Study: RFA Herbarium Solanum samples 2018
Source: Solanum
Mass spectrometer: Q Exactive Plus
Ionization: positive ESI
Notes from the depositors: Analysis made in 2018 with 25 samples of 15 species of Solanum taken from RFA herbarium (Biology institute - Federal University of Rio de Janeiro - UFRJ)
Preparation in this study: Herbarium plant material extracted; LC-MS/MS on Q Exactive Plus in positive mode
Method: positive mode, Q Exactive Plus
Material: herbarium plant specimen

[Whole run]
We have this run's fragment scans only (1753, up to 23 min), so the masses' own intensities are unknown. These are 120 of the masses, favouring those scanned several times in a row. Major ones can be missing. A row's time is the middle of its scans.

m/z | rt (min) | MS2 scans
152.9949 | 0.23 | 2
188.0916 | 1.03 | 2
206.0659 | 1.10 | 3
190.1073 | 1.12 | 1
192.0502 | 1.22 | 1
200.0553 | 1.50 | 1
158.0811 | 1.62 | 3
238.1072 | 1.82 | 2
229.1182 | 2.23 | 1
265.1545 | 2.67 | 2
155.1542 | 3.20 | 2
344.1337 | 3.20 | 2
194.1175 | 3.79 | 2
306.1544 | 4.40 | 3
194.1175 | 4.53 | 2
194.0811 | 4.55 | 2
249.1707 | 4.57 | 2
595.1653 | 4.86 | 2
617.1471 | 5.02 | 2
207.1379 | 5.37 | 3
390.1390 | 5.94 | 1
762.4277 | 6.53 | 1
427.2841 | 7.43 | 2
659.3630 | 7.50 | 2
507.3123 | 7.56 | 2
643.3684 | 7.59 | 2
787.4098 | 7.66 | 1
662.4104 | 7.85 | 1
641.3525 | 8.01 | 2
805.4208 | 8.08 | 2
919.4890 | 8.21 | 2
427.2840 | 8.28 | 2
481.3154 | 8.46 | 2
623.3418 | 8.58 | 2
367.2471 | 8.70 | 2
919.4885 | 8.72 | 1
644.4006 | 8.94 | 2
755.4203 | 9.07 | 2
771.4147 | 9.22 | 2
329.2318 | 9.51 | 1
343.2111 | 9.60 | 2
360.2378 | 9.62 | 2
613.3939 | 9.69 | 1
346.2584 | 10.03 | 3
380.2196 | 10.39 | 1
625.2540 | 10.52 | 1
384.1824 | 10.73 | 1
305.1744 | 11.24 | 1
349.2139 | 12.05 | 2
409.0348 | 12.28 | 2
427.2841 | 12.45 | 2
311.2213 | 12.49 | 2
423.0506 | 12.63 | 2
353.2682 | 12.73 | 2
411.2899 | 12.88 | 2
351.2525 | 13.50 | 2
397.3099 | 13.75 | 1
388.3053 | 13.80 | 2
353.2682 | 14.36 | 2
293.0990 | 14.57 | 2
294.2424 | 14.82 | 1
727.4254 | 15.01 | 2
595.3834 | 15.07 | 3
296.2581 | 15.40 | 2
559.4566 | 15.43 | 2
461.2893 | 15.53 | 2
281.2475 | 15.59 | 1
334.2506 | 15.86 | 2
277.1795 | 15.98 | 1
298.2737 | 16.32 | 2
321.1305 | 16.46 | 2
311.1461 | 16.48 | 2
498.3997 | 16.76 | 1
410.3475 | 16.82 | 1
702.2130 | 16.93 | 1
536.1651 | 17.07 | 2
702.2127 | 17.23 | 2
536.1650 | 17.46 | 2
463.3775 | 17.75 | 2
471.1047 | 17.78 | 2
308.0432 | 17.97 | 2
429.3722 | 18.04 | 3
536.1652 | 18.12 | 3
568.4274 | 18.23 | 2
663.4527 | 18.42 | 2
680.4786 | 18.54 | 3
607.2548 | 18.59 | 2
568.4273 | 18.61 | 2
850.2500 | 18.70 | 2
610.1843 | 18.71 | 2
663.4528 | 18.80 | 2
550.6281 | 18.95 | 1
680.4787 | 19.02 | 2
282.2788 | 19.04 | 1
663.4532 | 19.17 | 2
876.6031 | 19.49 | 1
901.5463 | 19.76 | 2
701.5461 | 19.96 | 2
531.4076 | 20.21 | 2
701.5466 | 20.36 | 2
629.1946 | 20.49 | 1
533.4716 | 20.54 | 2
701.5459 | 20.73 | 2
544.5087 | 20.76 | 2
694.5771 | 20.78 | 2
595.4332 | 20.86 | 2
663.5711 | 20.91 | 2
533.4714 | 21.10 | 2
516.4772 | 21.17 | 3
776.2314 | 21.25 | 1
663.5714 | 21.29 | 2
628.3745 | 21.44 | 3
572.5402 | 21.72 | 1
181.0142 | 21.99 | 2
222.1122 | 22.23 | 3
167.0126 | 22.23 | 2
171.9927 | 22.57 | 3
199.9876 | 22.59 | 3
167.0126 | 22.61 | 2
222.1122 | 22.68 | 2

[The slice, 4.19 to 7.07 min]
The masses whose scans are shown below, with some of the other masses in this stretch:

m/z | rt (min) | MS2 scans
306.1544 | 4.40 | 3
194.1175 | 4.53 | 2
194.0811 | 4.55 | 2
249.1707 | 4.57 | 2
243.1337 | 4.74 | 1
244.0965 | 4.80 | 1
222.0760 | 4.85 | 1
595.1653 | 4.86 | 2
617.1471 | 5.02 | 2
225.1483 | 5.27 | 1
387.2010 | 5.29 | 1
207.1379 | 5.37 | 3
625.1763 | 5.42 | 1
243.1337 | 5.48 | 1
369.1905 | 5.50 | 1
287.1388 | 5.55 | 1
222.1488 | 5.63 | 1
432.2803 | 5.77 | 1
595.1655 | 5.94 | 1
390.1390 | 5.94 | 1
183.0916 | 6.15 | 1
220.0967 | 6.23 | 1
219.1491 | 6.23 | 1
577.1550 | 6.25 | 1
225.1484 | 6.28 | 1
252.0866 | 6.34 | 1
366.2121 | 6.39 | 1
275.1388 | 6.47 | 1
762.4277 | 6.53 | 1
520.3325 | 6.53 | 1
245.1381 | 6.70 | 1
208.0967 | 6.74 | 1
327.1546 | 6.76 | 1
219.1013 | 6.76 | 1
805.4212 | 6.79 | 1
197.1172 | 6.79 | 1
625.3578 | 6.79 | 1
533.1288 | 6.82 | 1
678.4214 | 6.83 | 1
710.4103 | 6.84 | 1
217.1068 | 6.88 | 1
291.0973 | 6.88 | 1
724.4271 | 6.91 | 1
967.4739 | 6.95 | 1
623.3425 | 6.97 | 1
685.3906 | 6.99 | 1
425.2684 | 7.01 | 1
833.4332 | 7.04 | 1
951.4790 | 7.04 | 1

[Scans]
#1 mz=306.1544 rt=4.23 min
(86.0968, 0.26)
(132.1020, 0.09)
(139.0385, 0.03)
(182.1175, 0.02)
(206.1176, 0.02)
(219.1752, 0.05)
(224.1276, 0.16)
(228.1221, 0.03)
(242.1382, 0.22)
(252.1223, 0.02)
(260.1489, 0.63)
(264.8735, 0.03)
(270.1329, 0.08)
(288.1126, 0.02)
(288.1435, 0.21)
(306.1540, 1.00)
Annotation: C13H24NO7+; most likely C13H23NO7 as [M+H]+. No structure assigned. Estimated probability 0.84.
Annotated peaks:
- m/z 86.0968 C5H12N+
- m/z 132.1020 C6H14NO2+
- m/z 139.0385 C7H7O3+
- m/z 224.1276 C12H18NO3+
- m/z 228.1221 C11H18NO4+ (C2H6O3 lost)
- m/z 242.1382 C12H20NO4+ (CH2O2 + H2O lost)
- m/z 260.1489 C12H22NO5+ (CH2O2 lost)
- m/z 270.1329 C13H20NO5+ (2 H2O lost)
- m/z 288.1435 C13H22NO6+ (H2O lost)
- m/z 306.1540 C13H24NO7+ precursor
Chance of each structure for C13H23NO7 [M+H]+:
- CCC(C)C(NC(=O)C1(O)CC(O)C(O)C(O)C1)C(=O)O, p=0.21
- CC(C)CC(NC(=O)C1(O)CC(O)C(O)C(O)C1)C(=O)O (in silico), p=0.05
- something else, p=0.74

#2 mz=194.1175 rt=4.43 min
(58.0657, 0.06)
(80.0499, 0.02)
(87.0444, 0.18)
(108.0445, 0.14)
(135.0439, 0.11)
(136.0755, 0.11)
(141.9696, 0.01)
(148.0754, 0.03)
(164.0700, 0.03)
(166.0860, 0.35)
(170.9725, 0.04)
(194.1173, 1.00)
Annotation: The ion is C11H16NO2+. Estimated probability 0.98.
Annotated peaks:
- m/z 58.0657 C3H8N+
- m/z 80.0499 C5H6N+
- m/z 87.0444 C4H7O2+
- m/z 108.0445 C6H6NO+ (C5H10O lost)
- m/z 135.0439 C8H7O2+ (C3H9N lost)
- m/z 136.0755 C8H10NO+ (C3H6O lost)
- m/z 148.0754 C9H10NO+ (C2H6O lost)
- m/z 164.0700 C9H10NO2+ (C2H6 lost)
- m/z 166.0860 C9H12NO2+ (C2H4 lost)
- m/z 194.1173 C11H16NO2+ precursor

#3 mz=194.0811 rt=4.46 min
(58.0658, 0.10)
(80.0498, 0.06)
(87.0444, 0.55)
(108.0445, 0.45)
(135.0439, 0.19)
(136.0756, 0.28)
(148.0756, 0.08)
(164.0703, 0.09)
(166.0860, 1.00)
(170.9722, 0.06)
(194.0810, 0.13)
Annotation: The ion is C10H12NO3+. Estimated probability 1.00.
Annotated peaks:
- m/z 58.0658 C3H8N+
- m/z 80.0498 C5H6N+
- m/z 87.0444 C4H7O2+
- m/z 108.0445 C6H6NO+ (C4H6O2 lost)
- m/z 135.0439 C8H7O2+ (C2H5NO lost)
- m/z 136.0756 C8H10NO+ (C2H2O2 lost)
- m/z 148.0756 C9H10NO+ (CH2O2 lost)
- m/z 164.0703 C9H10NO2+ (CH2O lost)
- m/z 166.0860 C9H12NO2+ (CO lost)
- m/z 194.0810 C10H12NO3+ precursor
Chance of each structure:
- 4-[2-formyl-5-(hydroxymethyl)pyrrol-1-yl]butanoic acid, O=Cc1ccc(CO)n1CCCC(=O)O as [M+H-H2O]+, p=0.19
- CCC1C(=O)OCc2ccc(C=O)n21 as [M+H]+, p=0.04
- something else, p=0.77

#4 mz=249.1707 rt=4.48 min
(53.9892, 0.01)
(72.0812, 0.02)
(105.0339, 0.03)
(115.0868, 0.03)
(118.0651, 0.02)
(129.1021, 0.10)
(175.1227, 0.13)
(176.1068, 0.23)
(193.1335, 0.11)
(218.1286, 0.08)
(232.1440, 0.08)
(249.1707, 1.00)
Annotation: C13H21N4O+; most likely C13H20N4O as [M+H]+. No structure assigned. Estimated probability 0.94. Likely class: Benzene and substituted derivatives.
Annotated peaks:
- m/z 72.0812 C4H10N+
- m/z 105.0339 C7H5O+
- m/z 115.0868 C5H11N2O+
- m/z 118.0651 C8H8N+
- m/z 129.1021 C6H13N2O+
- m/z 175.1227 C11H15N2+ (C2H6N2O lost)
- m/z 176.1068 C11H14NO+ (C2H7N3 lost)
- m/z 193.1335 C11H17N2O+ (C2H4N2 lost)
- m/z 218.1286 C12H16N3O+ (CH5N lost)
- m/z 232.1440 C13H18N3O+ (NH3 lost)
- m/z 249.1707 C13H21N4O+ precursor

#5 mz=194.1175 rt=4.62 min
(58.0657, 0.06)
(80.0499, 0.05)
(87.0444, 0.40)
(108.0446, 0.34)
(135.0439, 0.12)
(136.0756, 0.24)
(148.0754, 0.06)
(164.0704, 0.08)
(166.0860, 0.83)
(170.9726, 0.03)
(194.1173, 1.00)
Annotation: The ion is C11H16NO2+. Estimated probability 0.96.
Annotated peaks:
- m/z 58.0657 C3H8N+
- m/z 80.0499 C5H6N+
- m/z 87.0444 C4H7O2+
- m/z 108.0446 C6H6NO+ (C5H10O lost)
- m/z 135.0439 C8H7O2+ (C3H9N lost)
- m/z 136.0756 C8H10NO+ (C3H6O lost)
- m/z 148.0754 C9H10NO+ (C2H6O lost)
- m/z 164.0704 C9H10NO2+ (C2H6 lost)
- m/z 166.0860 C9H12NO2+ (C2H4 lost)
- m/z 194.1173 C11H16NO2+ precursor
Chance of each structure for C11H15NO2 [M+H]+:
- 3-ethoxymethyl-5,6,7,8-tetrahydroindolizin-8-one, CCOCc1ccc2n1CCCC2=O, p=0.22
- CC(=O)CC(C)Nc1ccc(O)cc1, p=0.06
- something else, p=0.72

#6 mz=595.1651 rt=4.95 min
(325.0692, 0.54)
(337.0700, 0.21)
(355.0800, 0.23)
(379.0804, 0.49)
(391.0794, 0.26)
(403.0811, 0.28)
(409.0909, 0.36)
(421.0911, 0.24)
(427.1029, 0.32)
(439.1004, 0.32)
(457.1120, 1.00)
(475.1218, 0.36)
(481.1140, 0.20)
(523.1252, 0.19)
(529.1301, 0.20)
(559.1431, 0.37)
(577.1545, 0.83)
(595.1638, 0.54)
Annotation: The ion is C27H31O15+. Estimated probability 1.00.
Annotated peaks:
- m/z 337.0700 C19H13O6+
- m/z 355.0800 C19H15O7+
- m/z 427.1029 C22H19O9+
- m/z 457.1120 C23H21O10+
- m/z 475.1218 C23H23O11+
- m/z 481.1140 C25H21O10+
- m/z 559.1431 C27H27O13+ (2 H2O lost)
- m/z 577.1545 C27H29O14+ (H2O lost)
- m/z 595.1638 C27H31O15+ precursor

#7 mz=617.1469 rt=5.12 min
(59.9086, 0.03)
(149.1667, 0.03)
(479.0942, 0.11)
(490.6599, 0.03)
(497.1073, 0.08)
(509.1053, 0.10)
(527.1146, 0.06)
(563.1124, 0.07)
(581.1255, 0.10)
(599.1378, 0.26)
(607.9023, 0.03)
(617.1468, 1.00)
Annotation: [M+Na]+ of C27H30O15, probably Vicenin 2, O=c1cc(-c2ccc(O)cc2)oc2c(C3OC(CO)C(O)C(O)C3O)c(O)c(C3OC(CO)C(O)C(O)C3O)c(O)c12. Estimated probability 0.81. Likely class: Flavonoids.
Annotated peaks:
- m/z 479.0942 C23H20NaO10+
- m/z 497.1073 C25H21O11+
- m/z 509.1053 C24H22NaO11+
- m/z 527.1146 C24H24NaO12+ (C3H6O3 lost)
- m/z 599.1378 C27H28NaO14+ (H2O lost)
- m/z 617.1468 C27H30NaO15+ precursor
Chance of each structure for C27H30O15 [M+Na]+:
- Vicenin 2, O=c1cc(-c2ccc(O)cc2)oc2c(C3OC(CO)C(O)C(O)C3O)c(O)c(C3OC(CO)C(O)C(O)C3O)c(O)c12, p=0.81
- O=c1c(-c2ccc(O)cc2)coc2c(C3OC(CO)C(O)C(O)C3O)c(O)c(C3OC(CO)C(O)C(O)C3O)c(O)c12, p=0.04
- something else, p=0.15

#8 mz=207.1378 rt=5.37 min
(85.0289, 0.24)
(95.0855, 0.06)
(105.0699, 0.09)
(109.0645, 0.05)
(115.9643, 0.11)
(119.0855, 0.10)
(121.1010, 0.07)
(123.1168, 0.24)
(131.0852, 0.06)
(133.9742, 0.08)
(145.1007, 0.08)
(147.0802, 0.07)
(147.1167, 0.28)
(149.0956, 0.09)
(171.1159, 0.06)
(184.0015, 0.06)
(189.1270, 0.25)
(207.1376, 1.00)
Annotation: The ion is C13H19O2+. Estimated probability 1.00.
Annotated peaks:
- m/z 85.0289 C4H5O2+
- m/z 95.0855 C7H11+
- m/z 105.0699 C8H9+
- m/z 109.0645 C7H9O+ (C6H10O lost)
- m/z 119.0855 C9H11+ (C4H8O2 lost)
- m/z 121.1010 C9H13+ (C4H6O2 lost)
- m/z 123.1168 C9H15+ (C4H4O2 lost)
- m/z 131.0852 C10H11+ (C3H8O2 lost)
- m/z 145.1007 C11H13+ (C2H6O2 lost)
- m/z 147.0802 C10H11O+ (C3H8O lost)
- m/z 147.1167 C11H15+ (C2H4O2 lost)
- m/z 149.0956 C10H13O+ (C3H6O lost)
- m/z 171.1159 C13H15+ (2 H2O lost)
- m/z 189.1270 C13H17O+ (H2O lost)
- m/z 207.1376 C13H19O2+ precursor

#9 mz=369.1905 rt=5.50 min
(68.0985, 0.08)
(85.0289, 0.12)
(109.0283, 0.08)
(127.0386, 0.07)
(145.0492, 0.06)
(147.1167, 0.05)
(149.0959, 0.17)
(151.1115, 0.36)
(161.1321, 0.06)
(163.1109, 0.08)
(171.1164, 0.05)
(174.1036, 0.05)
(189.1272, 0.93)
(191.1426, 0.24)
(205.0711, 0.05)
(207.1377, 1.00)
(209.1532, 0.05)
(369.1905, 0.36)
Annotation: Mass differences fit C6H10O5 to 207.1377, C6H12O6 to 189.1272. Ranked ion formulas (unconfirmed): C19H29O7+, score 0.89. Top candidate: [M+H]+ of C19H28O7. If C19H29O7+: fragment formulas: 209.1532 C13H21O2+, 207.1377 C13H19O2+, 205.0711 C8H13O6+, 191.1426 C13H19O+, 189.1272 C13H17O+, 171.1164 C13H15+, 163.1109 C11H15O+, 161.1321 C12H17+, 151.1115 C10H15O+, 149.0959 C10H13O+, 147.1167 C11H15+, 145.0492 C6H9O4+, 127.0386 C6H7O3+, 109.0283 C6H5O2+, 85.0289 C4H5O2+. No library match. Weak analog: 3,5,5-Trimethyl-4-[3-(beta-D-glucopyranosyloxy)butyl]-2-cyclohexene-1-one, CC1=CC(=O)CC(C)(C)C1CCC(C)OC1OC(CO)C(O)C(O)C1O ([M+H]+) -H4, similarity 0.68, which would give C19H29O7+.

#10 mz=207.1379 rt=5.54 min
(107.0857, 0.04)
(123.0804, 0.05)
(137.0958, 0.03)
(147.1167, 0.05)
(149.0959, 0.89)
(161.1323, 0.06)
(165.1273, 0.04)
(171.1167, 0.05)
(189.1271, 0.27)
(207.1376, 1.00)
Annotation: The ion is C13H19O2+. This scan alone may not settle the call. Estimated probability 0.98.
Annotated peaks:
- m/z 107.0857 C8H11+
- m/z 123.0804 C8H11O+ (C5H8O lost)
- m/z 147.1167 C11H15+ (C2H4O2 lost)
- m/z 149.0959 C10H13O+ (C3H6O lost)
- m/z 161.1323 C12H17+ (CH2O2 lost)
- m/z 165.1273 C11H17O+ (C2H2O lost)
- m/z 171.1167 C13H15+ (2 H2O lost)
- m/z 189.1271 C13H17O+ (H2O lost)
- m/z 207.1376 C13H19O2+ precursor

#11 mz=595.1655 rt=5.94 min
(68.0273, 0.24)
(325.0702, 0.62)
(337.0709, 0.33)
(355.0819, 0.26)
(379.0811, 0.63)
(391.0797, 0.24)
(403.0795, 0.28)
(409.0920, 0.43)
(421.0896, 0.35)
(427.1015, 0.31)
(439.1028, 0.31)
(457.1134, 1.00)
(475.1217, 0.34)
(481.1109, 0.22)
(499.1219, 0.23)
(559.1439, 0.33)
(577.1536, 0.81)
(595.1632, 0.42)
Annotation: [M+H]+, C27H30O15, c1(-c2ccc(O)cc2)cc(=O)c2c(O)c(C3OC(CO)C(O)C(O)C3O)c(O)c(C3OC(CO)C(O)C(O)C3O)c2o1, Vicenin 2 [level 2] Could also be 5,7-dihydroxy-3-(4-hydroxyphenyl)-6,8-bis[3,4,5-trihydroxy-6-(hydroxymethyl)oxan-2-yl]chromen-4-one (O=c1c(-c2ccc(O)cc2)coc2c(C3OC(CO)C(O)C(O)C3O)c(O)c(C3OC(CO)C(O)C(O)C3O)c(O)c12). Compound class: Phenylpropanoids and polyketides / Flavonoids.
Annotated peaks:
- m/z 325.0702 C18H13O6+
- m/z 337.0709 C19H13O6+
- m/z 355.0819 C19H15O7+
- m/z 427.1015 C22H19O9+
- m/z 457.1134 C23H21O10+
- m/z 475.1217 C23H23O11+
- m/z 499.1219 C25H23O11+
- m/z 559.1439 C27H27O13+ (2 H2O lost)
- m/z 577.1536 C27H29O14+ (H2O lost)
- m/z 595.1632 C27H31O15+ precursor

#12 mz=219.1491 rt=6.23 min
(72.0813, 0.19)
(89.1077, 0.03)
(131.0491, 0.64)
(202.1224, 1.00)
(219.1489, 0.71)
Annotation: Tentatively Cinnamoyl putrescin, NCCCCNC(=O)C=Cc1ccccc1 (C13H18N2O, [M+H]+). Estimated probability 0.67. Likely class: Cinnamic acids and derivatives.
Annotated peaks:
- m/z 72.0813 C4H10N+
- m/z 131.0491 C9H7O+ (C4H12N2 lost)
- m/z 202.1224 C13H16NO+ (NH3 lost)
- m/z 219.1489 C13H19N2O+ precursor
Chance of each structure for C13H18N2O [M+H]+:
- Cinnamoyl putrescin, NCCCCNC(=O)C=Cc1ccccc1, p=0.67
- something else, p=0.33

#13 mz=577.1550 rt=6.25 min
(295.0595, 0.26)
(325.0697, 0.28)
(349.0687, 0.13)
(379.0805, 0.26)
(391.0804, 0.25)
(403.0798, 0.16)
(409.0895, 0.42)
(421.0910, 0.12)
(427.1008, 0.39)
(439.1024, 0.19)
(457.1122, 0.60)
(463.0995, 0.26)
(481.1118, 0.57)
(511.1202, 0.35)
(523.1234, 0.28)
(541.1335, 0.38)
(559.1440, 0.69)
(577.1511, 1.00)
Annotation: Mass differences fit H2O to 559.1440, 2 H2O to 541.1335, 3 H2O to 523.1234. Ranked ion formulas (unconfirmed): C28H25N4O10+, score 0.10. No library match.

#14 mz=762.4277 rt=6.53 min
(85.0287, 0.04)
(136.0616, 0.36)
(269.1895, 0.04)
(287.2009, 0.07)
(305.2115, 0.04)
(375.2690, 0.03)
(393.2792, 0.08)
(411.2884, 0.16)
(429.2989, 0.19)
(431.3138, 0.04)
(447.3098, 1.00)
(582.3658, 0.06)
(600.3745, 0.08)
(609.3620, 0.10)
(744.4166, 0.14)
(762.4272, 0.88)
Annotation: Mass differences fit H2O to 744.4166. Low-mass fragments fit 136.0616 C5H6N5+. Formula: undetermined. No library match.

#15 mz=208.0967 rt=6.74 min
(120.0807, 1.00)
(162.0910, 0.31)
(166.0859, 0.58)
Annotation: Best structure, with high confidence: N-acetylphenylalanine, CC(=O)NC(Cc1ccccc1)C(=O)O (C11H13NO3, [M+H]+). Estimated probability 0.92.
Annotated peaks:
- m/z 120.0807 C8H10N+ phenylalanine immonium
- m/z 162.0910 C10H12NO+ (CH2O2 lost)
- m/z 166.0859 C9H12NO2+ (C2H2O lost)
Chance of each structure for C11H13NO3 [M+H]+:
- N-acetylphenylalanine, CC(=O)NC(Cc1ccccc1)C(=O)O, p=0.92
- something else, p=0.08

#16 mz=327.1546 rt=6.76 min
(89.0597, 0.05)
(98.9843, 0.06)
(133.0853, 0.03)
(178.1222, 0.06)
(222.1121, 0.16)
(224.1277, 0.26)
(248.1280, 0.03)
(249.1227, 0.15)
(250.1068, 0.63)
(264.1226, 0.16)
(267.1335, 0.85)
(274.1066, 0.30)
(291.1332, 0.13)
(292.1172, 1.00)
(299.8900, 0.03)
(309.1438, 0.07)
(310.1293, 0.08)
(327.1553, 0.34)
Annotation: Best ion formula, uncertain: C15H23N2O6+. Estimated probability 0.52.
Annotated peaks:
- m/z 89.0597 C4H9O2+
- m/z 178.1222 C11H16NO+
- m/z 222.1121 C12H16NO3+
- m/z 224.1277 C12H18NO3+
- m/z 249.1227 C13H17N2O3+ (C2H6O3 lost)
- m/z 250.1068 C13H16NO4+ (C2H7NO2 lost)
- m/z 264.1226 C14H18NO4+ (CH5NO2 lost)
- m/z 267.1335 C13H19N2O4+ (C2H4O2 lost)
- m/z 274.1066 C15H16NO4+ (2 H2O + NH3 lost)
- m/z 291.1332 C15H19N2O4+ (2 H2O lost)
- m/z 292.1172 C15H18NO5+ (H2O + NH3 lost)
- m/z 309.1438 C15H21N2O5+ (H2O lost)
- m/z 327.1553 C15H23N2O6+ precursor

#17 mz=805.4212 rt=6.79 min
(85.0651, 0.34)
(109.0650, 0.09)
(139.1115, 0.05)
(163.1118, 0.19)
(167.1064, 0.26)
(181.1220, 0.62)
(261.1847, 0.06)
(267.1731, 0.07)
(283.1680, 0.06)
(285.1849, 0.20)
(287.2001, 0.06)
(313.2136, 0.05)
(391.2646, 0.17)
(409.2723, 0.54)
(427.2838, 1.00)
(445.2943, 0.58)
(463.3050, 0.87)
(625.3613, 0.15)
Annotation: C39H65O17+; most likely C39H64O17 as [M+H]+. No structure assigned. Estimated probability 0.70. Likely class: Steroids and steroid derivatives.
Annotated peaks:
- m/z 85.0651 C5H9O+
- m/z 109.0650 C7H9O+
- m/z 139.1115 C9H15O+
- m/z 163.1118 C11H15O+
- m/z 167.1064 C10H15O2+
- m/z 181.1220 C11H17O2+
- m/z 261.1847 C17H25O2+
- m/z 285.1849 C19H25O2+
- m/z 287.2001 C19H27O2+
- m/z 409.2723 C27H37O3+
- m/z 427.2838 C27H39O4+
- m/z 445.2943 C27H41O5+
- m/z 463.3050 C27H43O6+

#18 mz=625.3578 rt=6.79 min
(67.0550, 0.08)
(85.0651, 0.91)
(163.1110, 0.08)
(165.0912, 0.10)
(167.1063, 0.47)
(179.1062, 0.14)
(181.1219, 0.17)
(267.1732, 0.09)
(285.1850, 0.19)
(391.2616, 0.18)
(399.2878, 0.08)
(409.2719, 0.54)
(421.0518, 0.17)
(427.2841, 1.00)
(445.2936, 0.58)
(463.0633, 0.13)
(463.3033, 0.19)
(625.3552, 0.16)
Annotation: The ion is C33H53O11+. Estimated probability 0.99. Likely class: Steroids and steroid derivatives.
Annotated peaks:
- m/z 67.0550 C5H7+
- m/z 85.0651 C5H9O+
- m/z 163.1110 C11H15O+
- m/z 165.0912 C10H13O2+
- m/z 167.1063 C10H15O2+
- m/z 179.1062 C11H15O2+
- m/z 181.1219 C11H17O2+
- m/z 267.1732 C19H23O+
- m/z 285.1850 C19H25O2+
- m/z 399.2878 C26H39O3+
- m/z 427.2841 C27H39O4+
- m/z 445.2936 C27H41O5+
- m/z 625.3552 C33H53O11+ precursor

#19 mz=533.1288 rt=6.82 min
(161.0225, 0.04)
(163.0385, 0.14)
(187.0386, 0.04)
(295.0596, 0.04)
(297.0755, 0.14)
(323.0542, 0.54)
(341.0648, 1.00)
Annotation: C25H25O13+; most likely C25H24O13 as [M+H]+. No structure assigned. Estimated probability 0.85.
Annotated peaks:
- m/z 163.0385 C9H7O3+
- m/z 295.0596 C17H11O5+
- m/z 297.0755 C17H13O5+
- m/z 323.0542 C18H11O6+
- m/z 341.0648 C18H13O7+
Chance of each structure for C25H24O13 [M+H]+:
- O=C(C=Cc1ccc2c(c1)OC(C(=O)O)C(c1ccc(O)c(O)c1)O2)OC1CC(O)(C(=O)O)CC(O)C1O (in silico), p=0.16
- something else, p=0.84

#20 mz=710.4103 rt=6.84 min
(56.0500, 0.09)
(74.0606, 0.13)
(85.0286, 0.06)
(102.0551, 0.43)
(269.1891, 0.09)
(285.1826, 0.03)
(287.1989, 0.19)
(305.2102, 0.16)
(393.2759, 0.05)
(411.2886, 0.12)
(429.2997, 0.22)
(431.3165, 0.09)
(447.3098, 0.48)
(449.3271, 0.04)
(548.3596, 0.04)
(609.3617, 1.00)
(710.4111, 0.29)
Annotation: Best ion formula, uncertain: C37H60NO12+. Estimated probability 0.53.
Annotated peaks:
- m/z 85.0286 C4H5O2+
- m/z 269.1891 C19H25O+
- m/z 305.2102 C19H29O3+
- m/z 411.2886 C27H39O3+
- m/z 429.2997 C27H41O4+
- m/z 431.3165 C27H43O4+
- m/z 447.3098 C27H43O5+
- m/z 609.3617 C33H53O10+
- m/z 710.4111 C37H60NO12+ precursor

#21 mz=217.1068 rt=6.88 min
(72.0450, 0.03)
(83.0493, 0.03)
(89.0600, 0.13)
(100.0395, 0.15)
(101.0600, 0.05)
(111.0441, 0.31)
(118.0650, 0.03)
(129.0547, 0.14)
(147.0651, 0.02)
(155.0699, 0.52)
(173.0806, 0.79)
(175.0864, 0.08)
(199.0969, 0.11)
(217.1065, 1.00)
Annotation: The ion is C10H17O5+. Estimated probability 0.99.
Annotated peaks:
- m/z 89.0600 C4H9O2+
- m/z 101.0600 C5H9O2+
- m/z 111.0441 C6H7O2+
- m/z 129.0547 C6H9O3+ (C4H8O2 lost)
- m/z 155.0699 C8H11O3+ (C2H6O2 lost)
- m/z 173.0806 C8H13O4+ (C2H4O lost)
- m/z 199.0969 C10H15O4+ (H2O lost)
- m/z 217.1065 C10H17O5+ precursor

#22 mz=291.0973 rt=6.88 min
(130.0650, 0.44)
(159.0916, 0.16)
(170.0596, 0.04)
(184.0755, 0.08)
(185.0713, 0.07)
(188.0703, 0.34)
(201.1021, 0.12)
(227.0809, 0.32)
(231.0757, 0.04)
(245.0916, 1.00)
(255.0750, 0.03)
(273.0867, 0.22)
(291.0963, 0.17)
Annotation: Level 3: C14H14N2O5 | [M+H]+ | Malonyltryptophan or isomer | O=C(O)CC(=O)NC(Cc1c[nH]c2ccccc12)C(=O)O.
Annotated peaks:
- m/z 130.0650 C9H8N+
- m/z 159.0916 C10H11N2+
- m/z 188.0703 C11H10NO2+
- m/z 201.1021 C12H13N2O+ (C2H2O4 lost)
- m/z 227.0809 C13H11N2O2+ (CH2O2 + H2O lost)
- m/z 245.0916 C13H13N2O3+ (CH2O2 lost)
- m/z 273.0867 C14H13N2O4+ (H2O lost)
- m/z 291.0963 C14H15N2O5+ precursor

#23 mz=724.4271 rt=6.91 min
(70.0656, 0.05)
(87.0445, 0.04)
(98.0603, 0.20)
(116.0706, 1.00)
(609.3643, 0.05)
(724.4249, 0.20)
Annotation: Low-mass fragments fit 116.0706 C5H10NO2+, 98.0603 C5H8NO+. Ranked ion formulas (unconfirmed): C38H62NO12+, score 0.24. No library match.

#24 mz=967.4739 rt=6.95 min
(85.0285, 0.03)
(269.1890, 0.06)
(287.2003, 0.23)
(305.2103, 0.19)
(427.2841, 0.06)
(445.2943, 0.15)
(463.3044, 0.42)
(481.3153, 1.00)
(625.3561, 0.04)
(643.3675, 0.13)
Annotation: Best ion formula, uncertain: C45H75O22+. Estimated probability 0.85.
Annotated peaks:
- m/z 269.1890 C19H25O+
- m/z 287.2003 C19H27O2+
- m/z 305.2103 C19H29O3+
- m/z 427.2841 C27H39O4+
- m/z 445.2943 C27H41O5+
- m/z 463.3044 C27H43O6+
- m/z 481.3153 C27H45O7+
- m/z 643.3675 C33H55O12+

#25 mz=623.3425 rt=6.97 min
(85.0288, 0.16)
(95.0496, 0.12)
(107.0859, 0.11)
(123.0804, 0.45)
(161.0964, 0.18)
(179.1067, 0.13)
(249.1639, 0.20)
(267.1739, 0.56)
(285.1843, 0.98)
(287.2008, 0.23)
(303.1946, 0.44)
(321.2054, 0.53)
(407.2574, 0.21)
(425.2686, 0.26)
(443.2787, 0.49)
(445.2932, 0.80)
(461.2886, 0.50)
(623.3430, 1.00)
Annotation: C33H51O11+; most likely C33H50O11 as [M+H]+. No structure assigned. Estimated probability 0.81. Likely class: Steroids and steroid derivatives.
Annotated peaks:
- m/z 85.0288 C4H5O2+
- m/z 95.0496 C6H7O+
- m/z 107.0859 C8H11+
- m/z 123.0804 C8H11O+
- m/z 161.0964 C11H13O+
- m/z 179.1067 C11H15O2+
- m/z 249.1639 C19H21+
- m/z 267.1739 C19H23O+
- m/z 285.1843 C19H25O2+
- m/z 287.2008 C19H27O2+
- m/z 303.1946 C19H27O3+
- m/z 321.2054 C19H29O4+
- m/z 425.2686 C27H37O4+
- m/z 443.2787 C27H39O5+
- m/z 445.2932 C27H41O5+
- m/z 461.2886 C27H41O6+
- m/z 623.3430 C33H51O11+ precursor
Chance of each structure for C33H50O11 [M+H]+:
- Atropuroside E, C=C1COC2(OC3CC4C5CC=C6CC(O)C(O)C(OC7OC(CO)C(O)C(O)C7O)C6(C)C5CCC4(C)C3C2C)C(O)C1, p=0.05
- C=C1COC2(CC1OC1OC(CO)C(O)C(O)C1O)OC1CC3C4CC=C5CC(O)C(O)C(O)C5(C)C4CCC3(C)C1C2C (in silico), p=0.05
- something else, p=0.90

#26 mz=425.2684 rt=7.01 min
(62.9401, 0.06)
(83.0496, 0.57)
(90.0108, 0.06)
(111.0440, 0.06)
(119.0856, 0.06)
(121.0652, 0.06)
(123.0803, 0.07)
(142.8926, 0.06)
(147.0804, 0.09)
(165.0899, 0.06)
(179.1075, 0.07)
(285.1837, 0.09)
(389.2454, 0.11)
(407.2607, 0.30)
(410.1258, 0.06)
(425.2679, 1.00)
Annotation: The ion is C27H37O4+. Estimated probability 0.94.
Annotated peaks:
- m/z 83.0496 C5H7O+
- m/z 111.0440 C6H7O2+
- m/z 119.0856 C9H11+
- m/z 121.0652 C8H9O+
- m/z 123.0803 C8H11O+
- m/z 147.0804 C10H11O+
- m/z 165.0899 C10H13O2+
- m/z 179.1075 C11H15O2+
- m/z 425.2679 C27H37O4+ precursor

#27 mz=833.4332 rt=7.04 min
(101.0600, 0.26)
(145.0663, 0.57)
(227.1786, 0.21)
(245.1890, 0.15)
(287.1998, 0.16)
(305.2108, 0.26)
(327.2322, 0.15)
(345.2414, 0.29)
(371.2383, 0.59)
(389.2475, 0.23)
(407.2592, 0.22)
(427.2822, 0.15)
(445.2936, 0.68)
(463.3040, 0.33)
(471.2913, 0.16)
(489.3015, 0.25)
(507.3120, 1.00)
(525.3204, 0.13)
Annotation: Low-mass fragments fit 101.0600 C5H9O2+. Formula: undetermined. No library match.

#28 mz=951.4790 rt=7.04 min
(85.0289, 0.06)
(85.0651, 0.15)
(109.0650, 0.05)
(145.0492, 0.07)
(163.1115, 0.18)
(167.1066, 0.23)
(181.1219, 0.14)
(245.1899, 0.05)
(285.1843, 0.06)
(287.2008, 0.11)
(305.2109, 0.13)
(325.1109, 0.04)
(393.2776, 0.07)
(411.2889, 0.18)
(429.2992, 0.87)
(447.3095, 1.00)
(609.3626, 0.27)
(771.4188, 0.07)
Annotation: C45H75O21+; most likely C45H74O21 as [M+H]+. No structure assigned. Estimated probability 0.82.
Annotated peaks:
- m/z 85.0289 C4H5O2+
- m/z 85.0651 C5H9O+
- m/z 109.0650 C7H9O+
- m/z 145.0492 C6H9O4+
- m/z 163.1115 C11H15O+
- m/z 167.1066 C10H15O2+
- m/z 181.1219 C11H17O2+
- m/z 245.1899 C17H25O+
- m/z 285.1843 C19H25O2+
- m/z 287.2008 C19H27O2+
- m/z 305.2109 C19H29O3+
- m/z 393.2776 C27H37O2+
- m/z 411.2889 C27H39O3+
- m/z 429.2992 C27H41O4+
- m/z 447.3095 C27H43O5+
- m/z 609.3626 C33H53O10+
Chance of each structure:
- CC(CCC1(O)OC2CC3C4CCC5CC(OC6OC(CO)C(OC7OC(CO)C(O)C(O)C7O)C(O)C6O)C(O)CC5(C)C4CC(=O)C3(C)C2C1C)COC1OC(CO)C(O)C(O)C1O as [M+H]+, p=0.24
- CC(CCC1(O)OC2CC3C4CC(O)C5(O)CC(OC6OC(CO)C(OC7OC(CO)C(O)C(O)C7O)C(O)C6O)C(O)CC5(C)C4CCC3(C)C2C1C)COC1OC(CO)C(O)C(O)C1O as [M+H-H2O]+, p=0.07
- CC(CCC1(O)OC2CC3C4CC=C5CC(OC6OC(COC7OC(CO)C(O)C(O)C7O)C(O)C(O)C6O)CC(O)C5(C)C4C(O)CC3(C)C2C1C)COC1OC(CO)C(O)C(O)C1O as [M+H]+, p=0.03
- something else, p=0.66

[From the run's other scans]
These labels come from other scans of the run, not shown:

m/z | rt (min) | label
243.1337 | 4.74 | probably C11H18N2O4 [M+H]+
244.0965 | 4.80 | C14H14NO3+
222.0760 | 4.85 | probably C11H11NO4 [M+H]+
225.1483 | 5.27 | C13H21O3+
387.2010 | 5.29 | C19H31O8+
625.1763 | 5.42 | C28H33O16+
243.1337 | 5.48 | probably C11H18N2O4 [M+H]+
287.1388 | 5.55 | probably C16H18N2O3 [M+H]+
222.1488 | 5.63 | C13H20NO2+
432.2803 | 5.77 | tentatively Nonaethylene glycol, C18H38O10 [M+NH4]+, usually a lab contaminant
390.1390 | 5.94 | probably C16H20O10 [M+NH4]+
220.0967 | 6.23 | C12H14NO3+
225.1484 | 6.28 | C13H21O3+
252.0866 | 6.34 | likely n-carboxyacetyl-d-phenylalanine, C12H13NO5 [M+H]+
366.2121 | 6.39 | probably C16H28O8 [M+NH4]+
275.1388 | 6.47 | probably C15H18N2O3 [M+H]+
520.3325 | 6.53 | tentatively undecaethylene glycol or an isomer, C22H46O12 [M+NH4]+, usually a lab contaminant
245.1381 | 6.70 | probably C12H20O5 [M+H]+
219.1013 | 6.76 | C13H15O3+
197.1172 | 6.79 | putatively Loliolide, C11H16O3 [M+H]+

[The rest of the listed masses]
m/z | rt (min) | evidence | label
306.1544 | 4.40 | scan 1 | probably C13H23NO7 [M+H]+
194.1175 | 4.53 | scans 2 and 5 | C11H16NO2+
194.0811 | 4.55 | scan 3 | C10H12NO3+
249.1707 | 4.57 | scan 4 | probably C13H20N4O [M+H]+
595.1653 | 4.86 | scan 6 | C27H31O15+
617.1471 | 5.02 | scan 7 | likely Vicenin 2, C27H30O15 [M+Na]+
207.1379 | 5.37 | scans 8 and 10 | C13H19O2+
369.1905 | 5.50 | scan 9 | unassigned
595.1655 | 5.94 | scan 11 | putatively Vicenin 2 or an isomer, C27H30O15 [M+H]+
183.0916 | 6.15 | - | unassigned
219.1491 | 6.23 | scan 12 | tentatively Cinnamoyl putrescin, C13H18N2O [M+H]+
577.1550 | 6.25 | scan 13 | unassigned
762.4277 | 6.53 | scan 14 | unassigned
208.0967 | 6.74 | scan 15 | N-acetylphenylalanine, C11H13NO3 [M+H]+
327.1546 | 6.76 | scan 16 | tentatively C15H23N2O6+
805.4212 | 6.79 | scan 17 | probably C39H64O17 [M+H]+
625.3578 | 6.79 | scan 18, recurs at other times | C33H53O11+ (perhaps background, or a peak's tail)
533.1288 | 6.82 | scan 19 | probably C25H24O13 [M+H]+
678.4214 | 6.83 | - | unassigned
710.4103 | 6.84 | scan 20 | tentatively C37H60NO12+
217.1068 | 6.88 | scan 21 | C10H17O5+
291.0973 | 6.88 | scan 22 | tentatively Malonyltryptophan or an isomer, C14H14N2O5 [M+H]+
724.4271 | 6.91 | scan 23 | unassigned
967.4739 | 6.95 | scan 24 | tentatively C45H75O22+
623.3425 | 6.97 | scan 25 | probably C33H50O11 [M+H]+
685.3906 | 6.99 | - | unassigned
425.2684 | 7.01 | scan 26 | C27H37O4+
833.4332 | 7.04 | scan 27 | unassigned
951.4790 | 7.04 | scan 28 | probably C45H74O21 [M+H]+